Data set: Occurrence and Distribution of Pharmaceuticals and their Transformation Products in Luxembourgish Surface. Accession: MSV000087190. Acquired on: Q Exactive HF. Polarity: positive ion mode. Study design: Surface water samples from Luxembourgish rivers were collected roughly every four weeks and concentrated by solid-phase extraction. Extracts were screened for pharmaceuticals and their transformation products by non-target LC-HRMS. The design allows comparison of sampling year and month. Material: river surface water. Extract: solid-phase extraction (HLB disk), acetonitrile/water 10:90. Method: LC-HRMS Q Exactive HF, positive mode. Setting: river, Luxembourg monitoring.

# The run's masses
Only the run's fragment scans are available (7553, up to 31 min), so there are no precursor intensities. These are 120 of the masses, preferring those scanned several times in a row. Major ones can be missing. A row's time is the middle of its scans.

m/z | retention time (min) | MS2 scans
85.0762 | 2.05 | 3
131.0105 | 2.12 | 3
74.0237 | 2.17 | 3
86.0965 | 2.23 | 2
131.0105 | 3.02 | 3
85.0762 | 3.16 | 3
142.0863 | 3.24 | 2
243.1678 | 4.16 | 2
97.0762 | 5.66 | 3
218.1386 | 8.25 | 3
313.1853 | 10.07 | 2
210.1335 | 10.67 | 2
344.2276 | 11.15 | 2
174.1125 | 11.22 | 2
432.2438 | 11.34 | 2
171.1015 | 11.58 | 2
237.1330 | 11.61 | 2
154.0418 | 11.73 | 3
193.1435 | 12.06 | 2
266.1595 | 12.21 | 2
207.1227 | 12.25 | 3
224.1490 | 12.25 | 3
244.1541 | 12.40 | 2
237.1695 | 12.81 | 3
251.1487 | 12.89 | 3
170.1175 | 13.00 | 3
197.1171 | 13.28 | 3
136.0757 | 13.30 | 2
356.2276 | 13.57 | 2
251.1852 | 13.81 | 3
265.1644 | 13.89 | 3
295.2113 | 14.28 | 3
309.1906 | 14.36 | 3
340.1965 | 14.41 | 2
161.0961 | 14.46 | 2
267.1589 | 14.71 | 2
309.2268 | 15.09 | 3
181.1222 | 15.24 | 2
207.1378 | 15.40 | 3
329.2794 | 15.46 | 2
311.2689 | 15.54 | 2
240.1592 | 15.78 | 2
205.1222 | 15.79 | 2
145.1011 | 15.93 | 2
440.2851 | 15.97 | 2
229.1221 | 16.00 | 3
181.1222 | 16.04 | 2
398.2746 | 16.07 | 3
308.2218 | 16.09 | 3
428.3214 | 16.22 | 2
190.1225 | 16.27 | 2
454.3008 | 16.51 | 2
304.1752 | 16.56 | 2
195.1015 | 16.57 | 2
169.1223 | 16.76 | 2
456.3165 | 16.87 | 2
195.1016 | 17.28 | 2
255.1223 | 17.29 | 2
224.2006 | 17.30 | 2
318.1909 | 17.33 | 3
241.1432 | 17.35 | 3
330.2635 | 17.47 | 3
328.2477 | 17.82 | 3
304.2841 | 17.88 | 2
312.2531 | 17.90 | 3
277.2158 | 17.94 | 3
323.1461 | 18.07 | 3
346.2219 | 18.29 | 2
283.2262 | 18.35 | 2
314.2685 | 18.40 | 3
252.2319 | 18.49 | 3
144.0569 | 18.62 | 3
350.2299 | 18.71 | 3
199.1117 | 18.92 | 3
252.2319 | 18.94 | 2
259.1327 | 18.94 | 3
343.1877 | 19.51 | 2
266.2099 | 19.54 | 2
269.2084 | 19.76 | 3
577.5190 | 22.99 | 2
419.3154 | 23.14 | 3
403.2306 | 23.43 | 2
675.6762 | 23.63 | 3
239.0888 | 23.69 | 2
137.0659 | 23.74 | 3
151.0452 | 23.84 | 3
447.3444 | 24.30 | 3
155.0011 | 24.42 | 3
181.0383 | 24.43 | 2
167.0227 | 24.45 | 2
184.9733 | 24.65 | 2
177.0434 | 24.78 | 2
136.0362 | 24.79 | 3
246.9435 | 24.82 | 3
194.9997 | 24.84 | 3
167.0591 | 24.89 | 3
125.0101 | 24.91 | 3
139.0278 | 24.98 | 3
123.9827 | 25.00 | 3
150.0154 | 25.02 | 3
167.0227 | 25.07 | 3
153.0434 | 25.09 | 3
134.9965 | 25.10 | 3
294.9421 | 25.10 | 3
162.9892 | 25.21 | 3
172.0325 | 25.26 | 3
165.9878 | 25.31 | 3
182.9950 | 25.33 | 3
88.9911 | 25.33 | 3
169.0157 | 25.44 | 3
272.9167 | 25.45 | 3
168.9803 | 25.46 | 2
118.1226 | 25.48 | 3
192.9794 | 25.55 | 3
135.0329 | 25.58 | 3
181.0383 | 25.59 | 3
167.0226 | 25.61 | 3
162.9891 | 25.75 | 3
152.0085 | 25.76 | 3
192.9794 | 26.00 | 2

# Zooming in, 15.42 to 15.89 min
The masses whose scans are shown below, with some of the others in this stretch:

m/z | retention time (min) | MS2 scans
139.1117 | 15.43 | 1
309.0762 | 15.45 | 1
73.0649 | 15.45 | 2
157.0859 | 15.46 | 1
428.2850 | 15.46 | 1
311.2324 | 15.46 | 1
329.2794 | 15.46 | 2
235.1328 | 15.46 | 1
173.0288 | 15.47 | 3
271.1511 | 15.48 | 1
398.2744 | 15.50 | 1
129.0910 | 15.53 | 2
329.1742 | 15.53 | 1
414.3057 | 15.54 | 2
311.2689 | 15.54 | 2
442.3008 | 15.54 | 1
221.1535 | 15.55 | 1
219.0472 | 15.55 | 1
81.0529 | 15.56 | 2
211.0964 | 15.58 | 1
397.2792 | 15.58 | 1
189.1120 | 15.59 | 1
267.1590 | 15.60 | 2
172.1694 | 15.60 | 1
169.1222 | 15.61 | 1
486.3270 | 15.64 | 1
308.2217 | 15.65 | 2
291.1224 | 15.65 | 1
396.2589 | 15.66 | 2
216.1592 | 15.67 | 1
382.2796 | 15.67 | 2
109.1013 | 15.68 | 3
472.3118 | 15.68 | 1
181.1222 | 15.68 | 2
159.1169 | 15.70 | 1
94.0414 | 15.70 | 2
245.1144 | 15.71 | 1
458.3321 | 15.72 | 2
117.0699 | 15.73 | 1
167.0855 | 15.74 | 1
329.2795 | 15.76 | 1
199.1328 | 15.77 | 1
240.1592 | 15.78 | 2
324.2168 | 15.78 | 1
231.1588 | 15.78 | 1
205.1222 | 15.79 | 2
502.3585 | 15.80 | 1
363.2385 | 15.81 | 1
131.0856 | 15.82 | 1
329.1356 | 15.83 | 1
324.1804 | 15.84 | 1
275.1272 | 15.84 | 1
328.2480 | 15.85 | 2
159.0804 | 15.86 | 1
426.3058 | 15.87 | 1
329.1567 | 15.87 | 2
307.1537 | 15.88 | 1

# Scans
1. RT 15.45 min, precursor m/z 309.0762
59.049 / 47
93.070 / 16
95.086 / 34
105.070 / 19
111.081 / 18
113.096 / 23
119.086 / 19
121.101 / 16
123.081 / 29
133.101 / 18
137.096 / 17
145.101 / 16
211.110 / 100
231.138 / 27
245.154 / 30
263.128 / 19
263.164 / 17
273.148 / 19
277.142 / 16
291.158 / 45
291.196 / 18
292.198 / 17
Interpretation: Fragments with one fitting formula: 123.081 C8H11O+, 111.081 C7H11O+, 105.070 C8H9+, 95.086 C7H11+, 93.070 C7H9+, 59.049 C3H7O+.

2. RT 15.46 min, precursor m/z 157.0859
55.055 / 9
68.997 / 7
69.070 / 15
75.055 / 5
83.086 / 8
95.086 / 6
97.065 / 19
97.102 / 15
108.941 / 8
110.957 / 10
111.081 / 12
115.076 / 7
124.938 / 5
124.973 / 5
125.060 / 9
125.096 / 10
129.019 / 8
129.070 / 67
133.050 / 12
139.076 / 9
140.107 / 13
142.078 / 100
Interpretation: Ion formula C8H13O3+; adduct and structure open. Another ion of the same compound would help confirm this.

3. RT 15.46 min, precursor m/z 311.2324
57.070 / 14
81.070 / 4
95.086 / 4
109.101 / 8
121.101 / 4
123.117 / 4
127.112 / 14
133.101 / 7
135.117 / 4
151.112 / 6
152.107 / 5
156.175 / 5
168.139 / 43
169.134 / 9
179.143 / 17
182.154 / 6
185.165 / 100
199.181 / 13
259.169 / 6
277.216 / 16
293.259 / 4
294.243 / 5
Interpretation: Fragments with one fitting formula: 169.134 C9H17N2O+, 156.175 C10H22N+, 152.107 C9H14NO+, 151.112 C10H15O+, 133.101 C10H13+, 127.112 C8H15O+, 109.101 C8H13+, 57.070 C4H9+. Candidate ion formulas, none certain: C17H31N2O3+, score 0.36.

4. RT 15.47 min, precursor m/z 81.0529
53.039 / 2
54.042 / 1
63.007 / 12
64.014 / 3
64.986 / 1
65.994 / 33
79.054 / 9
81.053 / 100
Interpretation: Ion formula probably C5H6N+. What was isolated is the M+1 isotope of that ion.

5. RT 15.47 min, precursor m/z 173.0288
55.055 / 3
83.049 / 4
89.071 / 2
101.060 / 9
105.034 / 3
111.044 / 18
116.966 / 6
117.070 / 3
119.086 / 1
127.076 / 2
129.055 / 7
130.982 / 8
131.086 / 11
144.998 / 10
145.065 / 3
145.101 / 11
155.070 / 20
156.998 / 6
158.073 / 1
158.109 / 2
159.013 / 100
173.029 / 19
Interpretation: Fragments with one fitting formula: 111.044 C6H7O2+, 101.060 C5H9O2+.

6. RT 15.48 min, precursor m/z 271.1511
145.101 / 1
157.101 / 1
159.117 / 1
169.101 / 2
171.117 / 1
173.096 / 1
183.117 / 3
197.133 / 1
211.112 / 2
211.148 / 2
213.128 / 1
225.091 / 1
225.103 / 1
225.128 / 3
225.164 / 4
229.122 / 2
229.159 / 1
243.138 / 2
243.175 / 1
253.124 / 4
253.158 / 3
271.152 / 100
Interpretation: Fragments with one fitting formula: 171.117 C13H15+, 169.101 C13H13+, 159.117 C12H15+, 157.101 C12H13+, 145.101 C11H13+.

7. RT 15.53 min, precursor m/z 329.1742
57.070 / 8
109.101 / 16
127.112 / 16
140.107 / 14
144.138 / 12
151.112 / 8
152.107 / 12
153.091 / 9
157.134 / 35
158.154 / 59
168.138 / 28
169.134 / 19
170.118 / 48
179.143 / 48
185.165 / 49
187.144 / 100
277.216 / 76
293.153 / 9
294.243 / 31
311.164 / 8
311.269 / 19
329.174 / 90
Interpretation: Ion formula C20H25O4+; adduct and structure open. A better scan would help confirm this. Some main peaks are unassigned, so the spectrum may be mixed.

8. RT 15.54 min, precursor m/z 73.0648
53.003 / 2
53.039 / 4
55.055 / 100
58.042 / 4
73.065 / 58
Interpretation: C4H9O+; most likely C4H8O as [M+H]+. No structure assigned. (p = 0.95).
Annotated peaks:
  55.055 C4H7+
  73.065 C4H9O+ precursor
Ranked candidates for C4H8O [M+H]+:
  Butanone, CCC(C)=O (0.47)
  2-methylpropanal, CC(C)C=O (0.11)
  not listed (0.42)

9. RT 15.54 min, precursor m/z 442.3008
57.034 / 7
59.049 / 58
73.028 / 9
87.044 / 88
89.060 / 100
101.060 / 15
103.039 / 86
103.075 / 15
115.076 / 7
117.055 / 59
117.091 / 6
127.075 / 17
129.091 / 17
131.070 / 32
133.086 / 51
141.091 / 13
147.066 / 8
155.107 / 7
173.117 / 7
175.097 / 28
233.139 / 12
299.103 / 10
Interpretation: C20H44NO9+; most likely C20H40O9 as [M+NH4]+. No structure assigned. (p = 0.90).
Annotated peaks:
  57.034 C3H5O+
  59.049 C3H7O+
  73.028 C3H5O2+
  87.044 C4H7O2+
  89.060 C4H9O2+
  101.060 C5H9O2+
  103.039 C4H7O3+
  103.075 C5H11O2+
  115.076 C6H11O2+
  117.055 C5H9O3+
  117.091 C6H13O2+
  127.075 C7H11O2+
  129.091 C7H13O2+
  131.070 C6H11O3+
  133.086 C6H13O3+
  141.091 C8H13O2+
  147.066 C6H11O4+
  155.107 C9H15O2+
  173.117 C9H17O3+
  175.097 C8H15O4+
  233.139 C11H21O5+

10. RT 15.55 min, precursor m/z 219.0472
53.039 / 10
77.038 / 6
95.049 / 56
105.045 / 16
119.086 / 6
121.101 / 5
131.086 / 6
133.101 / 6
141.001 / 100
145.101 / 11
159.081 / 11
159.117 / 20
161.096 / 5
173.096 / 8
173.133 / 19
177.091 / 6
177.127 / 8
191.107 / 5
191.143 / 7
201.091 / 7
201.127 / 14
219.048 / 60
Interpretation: [M+H]+ of C12H10O2S, probably Diphenylsulfone, O=S(=O)(c1ccccc1)c1ccccc1. (p = 0.78). Class: Benzene and substituted derivatives.
Annotated peaks:
  53.039 C4H5+
  77.038 C6H5+ phenyl
  95.049 C6H7O+
  119.086 C9H11+
  131.086 C10H11+
  141.001 C6H5O2S+ (*S(=O)(=O)c1ccccc1)
  159.081 C11H11O+
  219.048 C12H11O2S+ precursor
Ranked candidates for C12H10O2S [M+H]+:
  Diphenylsulfone, O=S(=O)(c1ccccc1)c1ccccc1 (0.78)
  not listed (0.22)

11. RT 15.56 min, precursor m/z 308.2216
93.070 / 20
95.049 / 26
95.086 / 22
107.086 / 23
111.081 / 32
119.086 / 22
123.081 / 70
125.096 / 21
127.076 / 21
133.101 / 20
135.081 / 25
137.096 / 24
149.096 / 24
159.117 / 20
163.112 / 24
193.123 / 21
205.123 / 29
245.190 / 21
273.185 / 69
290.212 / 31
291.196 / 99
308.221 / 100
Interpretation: Ion formula C18H30NO3+; adduct and structure open. (p = 0.99).
Annotated peaks:
  93.070 C7H9+
  95.049 C6H7O+
  95.086 C7H11+
  107.086 C8H11+
  111.081 C7H11O+
  119.086 C9H11+
  123.081 C8H11O+
  125.096 C8H13O+
  127.076 C7H11O2+
  133.101 C10H13+
  135.081 C9H11O+
  137.096 C9H13O+
  149.096 C10H13O+
  159.117 C12H15+
  163.112 C11H15O+
  193.123 C12H17O2+
  205.123 C13H17O2+
  245.190 C17H25O+
  273.185 C18H25O2+
  290.212 C18H28NO2+
  291.196 C18H27O3+
  308.221 C18H30NO3+ precursor

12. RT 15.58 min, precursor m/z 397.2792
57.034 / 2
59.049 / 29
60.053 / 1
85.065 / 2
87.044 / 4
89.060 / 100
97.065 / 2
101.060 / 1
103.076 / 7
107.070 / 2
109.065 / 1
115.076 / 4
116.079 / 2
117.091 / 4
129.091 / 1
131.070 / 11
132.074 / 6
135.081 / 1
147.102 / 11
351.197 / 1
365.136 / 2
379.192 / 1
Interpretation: C19H41O8+; most likely C19H40O8 as [M+H]+. No structure assigned. (p = 0.83). Class: Organooxygen compounds.
Annotated peaks:
  59.049 C3H7O+
  87.044 C4H7O2+
  89.060 C4H9O2+
  103.076 C5H11O2+
  115.076 C6H11O2+
  131.070 C6H11O3+
  147.102 C7H15O3+

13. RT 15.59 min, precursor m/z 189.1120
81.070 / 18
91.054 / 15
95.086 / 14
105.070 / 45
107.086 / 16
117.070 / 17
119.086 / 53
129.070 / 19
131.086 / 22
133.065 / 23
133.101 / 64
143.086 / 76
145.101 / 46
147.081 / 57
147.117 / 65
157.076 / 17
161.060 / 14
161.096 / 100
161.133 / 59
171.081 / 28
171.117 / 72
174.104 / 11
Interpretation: Fragments with one fitting formula: 157.076 C10H9N2+, 95.086 C7H11+, 81.070 C6H9+.

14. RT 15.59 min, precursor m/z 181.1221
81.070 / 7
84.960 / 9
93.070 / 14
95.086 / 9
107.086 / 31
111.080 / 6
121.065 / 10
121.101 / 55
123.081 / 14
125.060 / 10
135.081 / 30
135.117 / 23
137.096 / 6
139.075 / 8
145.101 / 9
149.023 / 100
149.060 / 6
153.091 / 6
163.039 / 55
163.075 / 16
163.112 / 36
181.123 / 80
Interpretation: Ion formula C11H17O2+; adduct and structure open. (p = 0.99).
Annotated peaks:
  81.070 C6H9+
  93.070 C7H9+
  95.086 C7H11+
  107.086 C8H11+
  111.080 C7H11O+
  121.065 C8H9O+
  121.101 C9H13+
  123.081 C8H11O+
  125.060 C7H9O2+
  135.081 C9H11O+
  135.117 C10H15+
  137.096 C9H13O+
  139.075 C8H11O2+
  145.101 C11H13+
  153.091 C9H13O2+
  163.112 C11H15O+
  181.123 C11H17O2+ precursor

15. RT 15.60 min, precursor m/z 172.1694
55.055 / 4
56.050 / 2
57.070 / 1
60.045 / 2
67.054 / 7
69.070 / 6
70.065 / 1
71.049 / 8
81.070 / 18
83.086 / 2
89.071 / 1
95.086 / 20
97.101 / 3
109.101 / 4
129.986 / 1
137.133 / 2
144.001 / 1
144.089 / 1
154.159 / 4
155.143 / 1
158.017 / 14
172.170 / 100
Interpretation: C10H22NO+; most likely C10H21NO as [M+H]+. No structure assigned. (p = 0.81).
Annotated peaks:
  55.055 C4H7+
  56.050 C3H6N+
  57.070 C4H9+
  60.045 C2H6NO+
  67.054 C5H7+
  69.070 C5H9+
  70.065 C4H8N+
  71.049 C4H7O+
  81.070 C6H9+
  83.086 C6H11+
  95.086 C7H11+
  97.101 C7H13+
  109.101 C8H13+
  137.133 C10H17+
  154.159 C10H20N+
  155.143 C10H19O+
  172.170 C10H22NO+ precursor

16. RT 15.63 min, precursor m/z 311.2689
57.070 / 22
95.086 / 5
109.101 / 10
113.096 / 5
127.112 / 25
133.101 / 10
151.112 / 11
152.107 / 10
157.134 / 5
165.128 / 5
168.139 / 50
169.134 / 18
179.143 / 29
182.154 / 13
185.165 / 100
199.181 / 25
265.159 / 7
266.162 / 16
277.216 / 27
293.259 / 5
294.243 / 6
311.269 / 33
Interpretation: Ion formula C18H35N2O2+; adduct and structure open. (p = 0.96).
Annotated peaks:
  57.070 C4H9+
  95.086 C7H11+
  109.101 C8H13+
  113.096 C7H13O+
  127.112 C8H15O+
  133.101 C10H13+
  151.112 C10H15O+
  152.107 C9H14NO+
  157.134 C8H17N2O+
  165.128 C11H17O+
  168.139 C10H18NO+
  169.134 C9H17N2O+
  179.143 C12H19O+
  182.154 C11H20NO+
  185.165 C10H21N2O+
  199.181 C11H23N2O+
  293.259 C18H33N2O+
  294.243 C18H32NO2+
  311.269 C18H35N2O2+ precursor

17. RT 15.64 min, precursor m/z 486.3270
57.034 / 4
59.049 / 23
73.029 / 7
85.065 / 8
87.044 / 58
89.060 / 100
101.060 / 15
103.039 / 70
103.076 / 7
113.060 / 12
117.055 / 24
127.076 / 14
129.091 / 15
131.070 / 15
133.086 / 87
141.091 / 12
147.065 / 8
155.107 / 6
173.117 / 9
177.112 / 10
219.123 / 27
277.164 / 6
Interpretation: Fragments with one fitting formula: 155.107 C9H15O2+, 133.086 C6H13O3+, 131.070 C6H11O3+, 127.076 C7H11O2+, 117.055 C5H9O3+, 113.060 C6H9O2+, 103.076 C5H11O2+, 103.039 C4H7O3+, 101.060 C5H9O2+, 89.060 C4H9O2+, 87.044 C4H7O2+, 85.065 C5H9O+, 73.029 C3H5O2+, 59.049 C3H7O+. Often a marker: 133.086 (polyethylene glycol unit), 89.060 (polyethylene glycol unit); isomers are possible. Candidate ion formulas, none certain: C22H48NO10+, score 0.36.

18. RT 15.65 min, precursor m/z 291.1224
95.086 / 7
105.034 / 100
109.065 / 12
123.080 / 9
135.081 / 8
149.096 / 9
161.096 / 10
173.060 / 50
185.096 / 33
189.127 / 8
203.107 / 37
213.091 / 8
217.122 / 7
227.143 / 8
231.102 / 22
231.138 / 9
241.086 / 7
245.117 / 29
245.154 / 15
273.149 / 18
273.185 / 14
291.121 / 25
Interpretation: C16H19O5+; most likely C16H18O5 as [M+H]+. No structure assigned. (p = 0.75).
Annotated peaks:
  95.086 C7H11+
  105.034 C7H5O+
  109.065 C7H9O+
  123.080 C8H11O+
  135.081 C9H11O+
  149.096 C10H13O+
  161.096 C11H13O+
  173.060 C11H9O2+
  185.096 C13H13O+
  189.127 C13H17O+
  203.107 C13H15O2+
  213.091 C14H13O2+
  217.122 C14H17O2+
  231.102 C14H15O3+
  241.086 C15H13O3+
  245.117 C15H17O3+
  291.121 C16H19O5+ precursor

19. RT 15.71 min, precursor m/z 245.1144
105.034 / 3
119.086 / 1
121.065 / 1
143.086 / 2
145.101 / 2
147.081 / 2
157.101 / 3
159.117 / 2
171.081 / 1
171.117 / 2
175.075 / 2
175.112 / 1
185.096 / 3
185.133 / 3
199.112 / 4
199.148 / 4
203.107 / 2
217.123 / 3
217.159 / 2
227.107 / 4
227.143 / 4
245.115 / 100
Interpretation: Ion formula C13H18NaO3+; adduct and structure open. Another ion of the same compound would help confirm this. (p = 0.97).
Annotated peaks:
  105.034 C7H5O+
  119.086 C9H11+
  121.065 C8H9O+
  143.086 C11H11+
  145.101 C11H13+
  147.081 C10H11O+
  157.101 C12H13+
  159.117 C12H15+
  171.081 C12H11O+
  171.117 C13H15+
  175.075 C11H11O2+
  175.112 C12H15O+
  185.096 C13H13O+
  203.107 C13H15O2+
  245.115 C13H18NaO3+ precursor

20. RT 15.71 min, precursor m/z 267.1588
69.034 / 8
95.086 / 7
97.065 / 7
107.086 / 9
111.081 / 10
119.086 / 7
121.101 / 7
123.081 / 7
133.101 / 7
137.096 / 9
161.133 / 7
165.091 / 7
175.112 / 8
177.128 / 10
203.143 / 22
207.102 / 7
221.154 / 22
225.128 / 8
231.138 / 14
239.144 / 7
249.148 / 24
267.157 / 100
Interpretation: C15H23O4+; most likely C15H22O4 as [M+H]+. No structure assigned. (p = 0.81).
Annotated peaks:
  69.034 C4H5O+
  95.086 C7H11+
  97.065 C6H9O+
  107.086 C8H11+
  111.081 C7H11O+
  119.086 C9H11+
  121.101 C9H13+
  123.081 C8H11O+
  133.101 C10H13+
  137.096 C9H13O+
  161.133 C12H17+
  165.091 C10H13O2+
  175.112 C12H15O+
  177.128 C12H17O+
  203.143 C14H19O+
  207.102 C12H15O3+
  221.154 C14H21O2+
  231.138 C15H19O2+
  249.148 C15H21O3+
  267.157 C15H23O4+ precursor

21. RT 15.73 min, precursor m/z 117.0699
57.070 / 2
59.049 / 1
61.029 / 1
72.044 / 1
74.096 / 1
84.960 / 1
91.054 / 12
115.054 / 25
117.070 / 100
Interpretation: Ion formula C9H9+; adduct and structure open.

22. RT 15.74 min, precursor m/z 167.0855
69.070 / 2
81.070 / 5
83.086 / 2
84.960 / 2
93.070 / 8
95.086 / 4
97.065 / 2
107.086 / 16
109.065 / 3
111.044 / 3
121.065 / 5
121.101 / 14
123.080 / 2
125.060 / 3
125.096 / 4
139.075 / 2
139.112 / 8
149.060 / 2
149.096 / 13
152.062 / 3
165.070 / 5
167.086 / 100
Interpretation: Ion formula probably C13H11+.

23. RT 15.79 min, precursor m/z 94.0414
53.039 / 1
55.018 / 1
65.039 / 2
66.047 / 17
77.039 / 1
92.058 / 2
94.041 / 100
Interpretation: Losses from the precursor: CO to 66.047. Fragments with one fitting formula: 65.039 C5H5+, 53.039 C4H5+.

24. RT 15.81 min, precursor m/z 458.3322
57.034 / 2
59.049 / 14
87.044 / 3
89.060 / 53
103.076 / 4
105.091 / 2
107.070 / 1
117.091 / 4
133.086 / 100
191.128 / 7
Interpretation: C21H48NO9+; most likely C21H44O9 as [M+NH4]+. No structure assigned. (p = 0.97).
Annotated peaks:
  59.049 C3H7O+
  89.060 C4H9O2+
  103.076 C5H11O2+
  117.091 C6H13O2+
  133.086 C6H13O3+
  191.128 C9H19O4+
Ranked candidates for C21H44O9 [M+NH4]+:
  CC(CO)OCC(C)OCC(C)OCC(C)OCC(C)OCCOCCOCCO (in silico) (0.09)
  CC(O)COC(C)COC(C)COC(C)COC(C)COCCOCCOCCO (in silico) (0.04)
  not listed (0.87)

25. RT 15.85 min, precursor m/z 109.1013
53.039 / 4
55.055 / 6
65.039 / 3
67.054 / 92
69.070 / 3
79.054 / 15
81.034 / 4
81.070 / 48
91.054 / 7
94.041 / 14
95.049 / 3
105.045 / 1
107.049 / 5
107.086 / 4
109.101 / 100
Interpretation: Ion formula C8H13+; adduct and structure open. (p = 1.00).
Annotated peaks:
  55.055 C4H7+
  67.054 C5H7+
  79.054 C6H7+
  81.070 C6H9+
  109.101 C8H13+ precursor

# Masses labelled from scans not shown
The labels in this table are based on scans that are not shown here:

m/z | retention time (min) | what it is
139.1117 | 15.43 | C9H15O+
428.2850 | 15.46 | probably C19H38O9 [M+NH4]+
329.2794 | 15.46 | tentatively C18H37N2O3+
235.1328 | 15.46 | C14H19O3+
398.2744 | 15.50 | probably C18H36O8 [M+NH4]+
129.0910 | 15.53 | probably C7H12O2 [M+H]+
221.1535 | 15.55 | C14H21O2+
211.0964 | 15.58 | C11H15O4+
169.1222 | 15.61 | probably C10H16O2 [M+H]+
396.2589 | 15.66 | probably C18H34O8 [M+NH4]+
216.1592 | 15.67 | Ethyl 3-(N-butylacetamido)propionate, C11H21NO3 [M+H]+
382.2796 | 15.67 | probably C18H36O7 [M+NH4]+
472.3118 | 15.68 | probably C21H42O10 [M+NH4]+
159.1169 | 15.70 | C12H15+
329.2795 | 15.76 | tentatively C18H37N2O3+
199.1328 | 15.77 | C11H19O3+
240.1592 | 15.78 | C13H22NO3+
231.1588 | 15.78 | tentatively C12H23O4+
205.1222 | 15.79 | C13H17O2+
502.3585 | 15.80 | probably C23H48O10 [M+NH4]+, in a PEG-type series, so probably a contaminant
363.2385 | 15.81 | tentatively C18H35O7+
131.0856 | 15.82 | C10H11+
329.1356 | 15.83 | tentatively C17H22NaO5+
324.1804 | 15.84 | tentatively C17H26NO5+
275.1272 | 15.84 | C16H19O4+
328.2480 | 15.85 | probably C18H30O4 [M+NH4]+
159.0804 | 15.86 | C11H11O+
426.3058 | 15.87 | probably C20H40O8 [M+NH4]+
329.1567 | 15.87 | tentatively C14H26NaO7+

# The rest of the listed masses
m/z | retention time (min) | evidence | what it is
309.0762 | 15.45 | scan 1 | unknown
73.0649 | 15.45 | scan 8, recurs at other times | probably C4H8O [M+H]+ (perhaps background, or a peak's tail)
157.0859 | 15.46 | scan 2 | probably C8H13O3+
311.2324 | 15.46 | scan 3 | unknown
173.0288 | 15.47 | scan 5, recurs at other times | unknown (perhaps background, or a peak's tail)
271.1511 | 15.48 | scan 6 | unknown
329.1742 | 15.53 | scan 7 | probably C20H25O4+ (the spectrum may be mixed)
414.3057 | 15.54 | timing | probably [M+NH4]+ of the molecule that gives 397.2792 (C19H40O8)
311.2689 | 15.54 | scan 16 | C18H35N2O2+
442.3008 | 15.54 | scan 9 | probably C20H40O9 [M+NH4]+
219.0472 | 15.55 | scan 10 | likely Diphenylsulfone, C12H10O2S [M+H]+, usually a lab contaminant
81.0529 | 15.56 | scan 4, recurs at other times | perhaps an isotope peak of C5H6N+ (perhaps background, or a peak's tail)
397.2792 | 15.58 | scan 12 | probably C19H40O8 [M+H]+
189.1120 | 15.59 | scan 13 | unknown
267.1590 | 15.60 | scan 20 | probably C15H22O4 [M+H]+
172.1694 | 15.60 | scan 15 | probably C10H21NO [M+H]+
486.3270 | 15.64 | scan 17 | unknown
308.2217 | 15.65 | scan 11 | C18H30NO3+
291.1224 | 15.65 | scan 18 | probably C16H18O5 [M+H]+
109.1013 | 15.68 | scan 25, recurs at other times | C8H13+ (perhaps background, or a peak's tail)
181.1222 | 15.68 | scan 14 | C11H17O2+
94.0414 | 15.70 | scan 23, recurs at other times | unknown (perhaps background, or a peak's tail)
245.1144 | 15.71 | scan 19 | probably C13H18NaO3+
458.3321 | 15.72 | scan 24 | probably C21H44O9 [M+NH4]+, in a PEG-type series, so probably a contaminant
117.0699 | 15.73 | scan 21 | probably C9H9+
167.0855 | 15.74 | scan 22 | tentatively C13H11+
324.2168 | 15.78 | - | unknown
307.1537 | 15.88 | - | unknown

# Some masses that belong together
- At 15.58 min, 2 masses probably come from one molecule, C19H40O8: 397.2792 [M+H]+ and 414.3057 [M+NH4]+.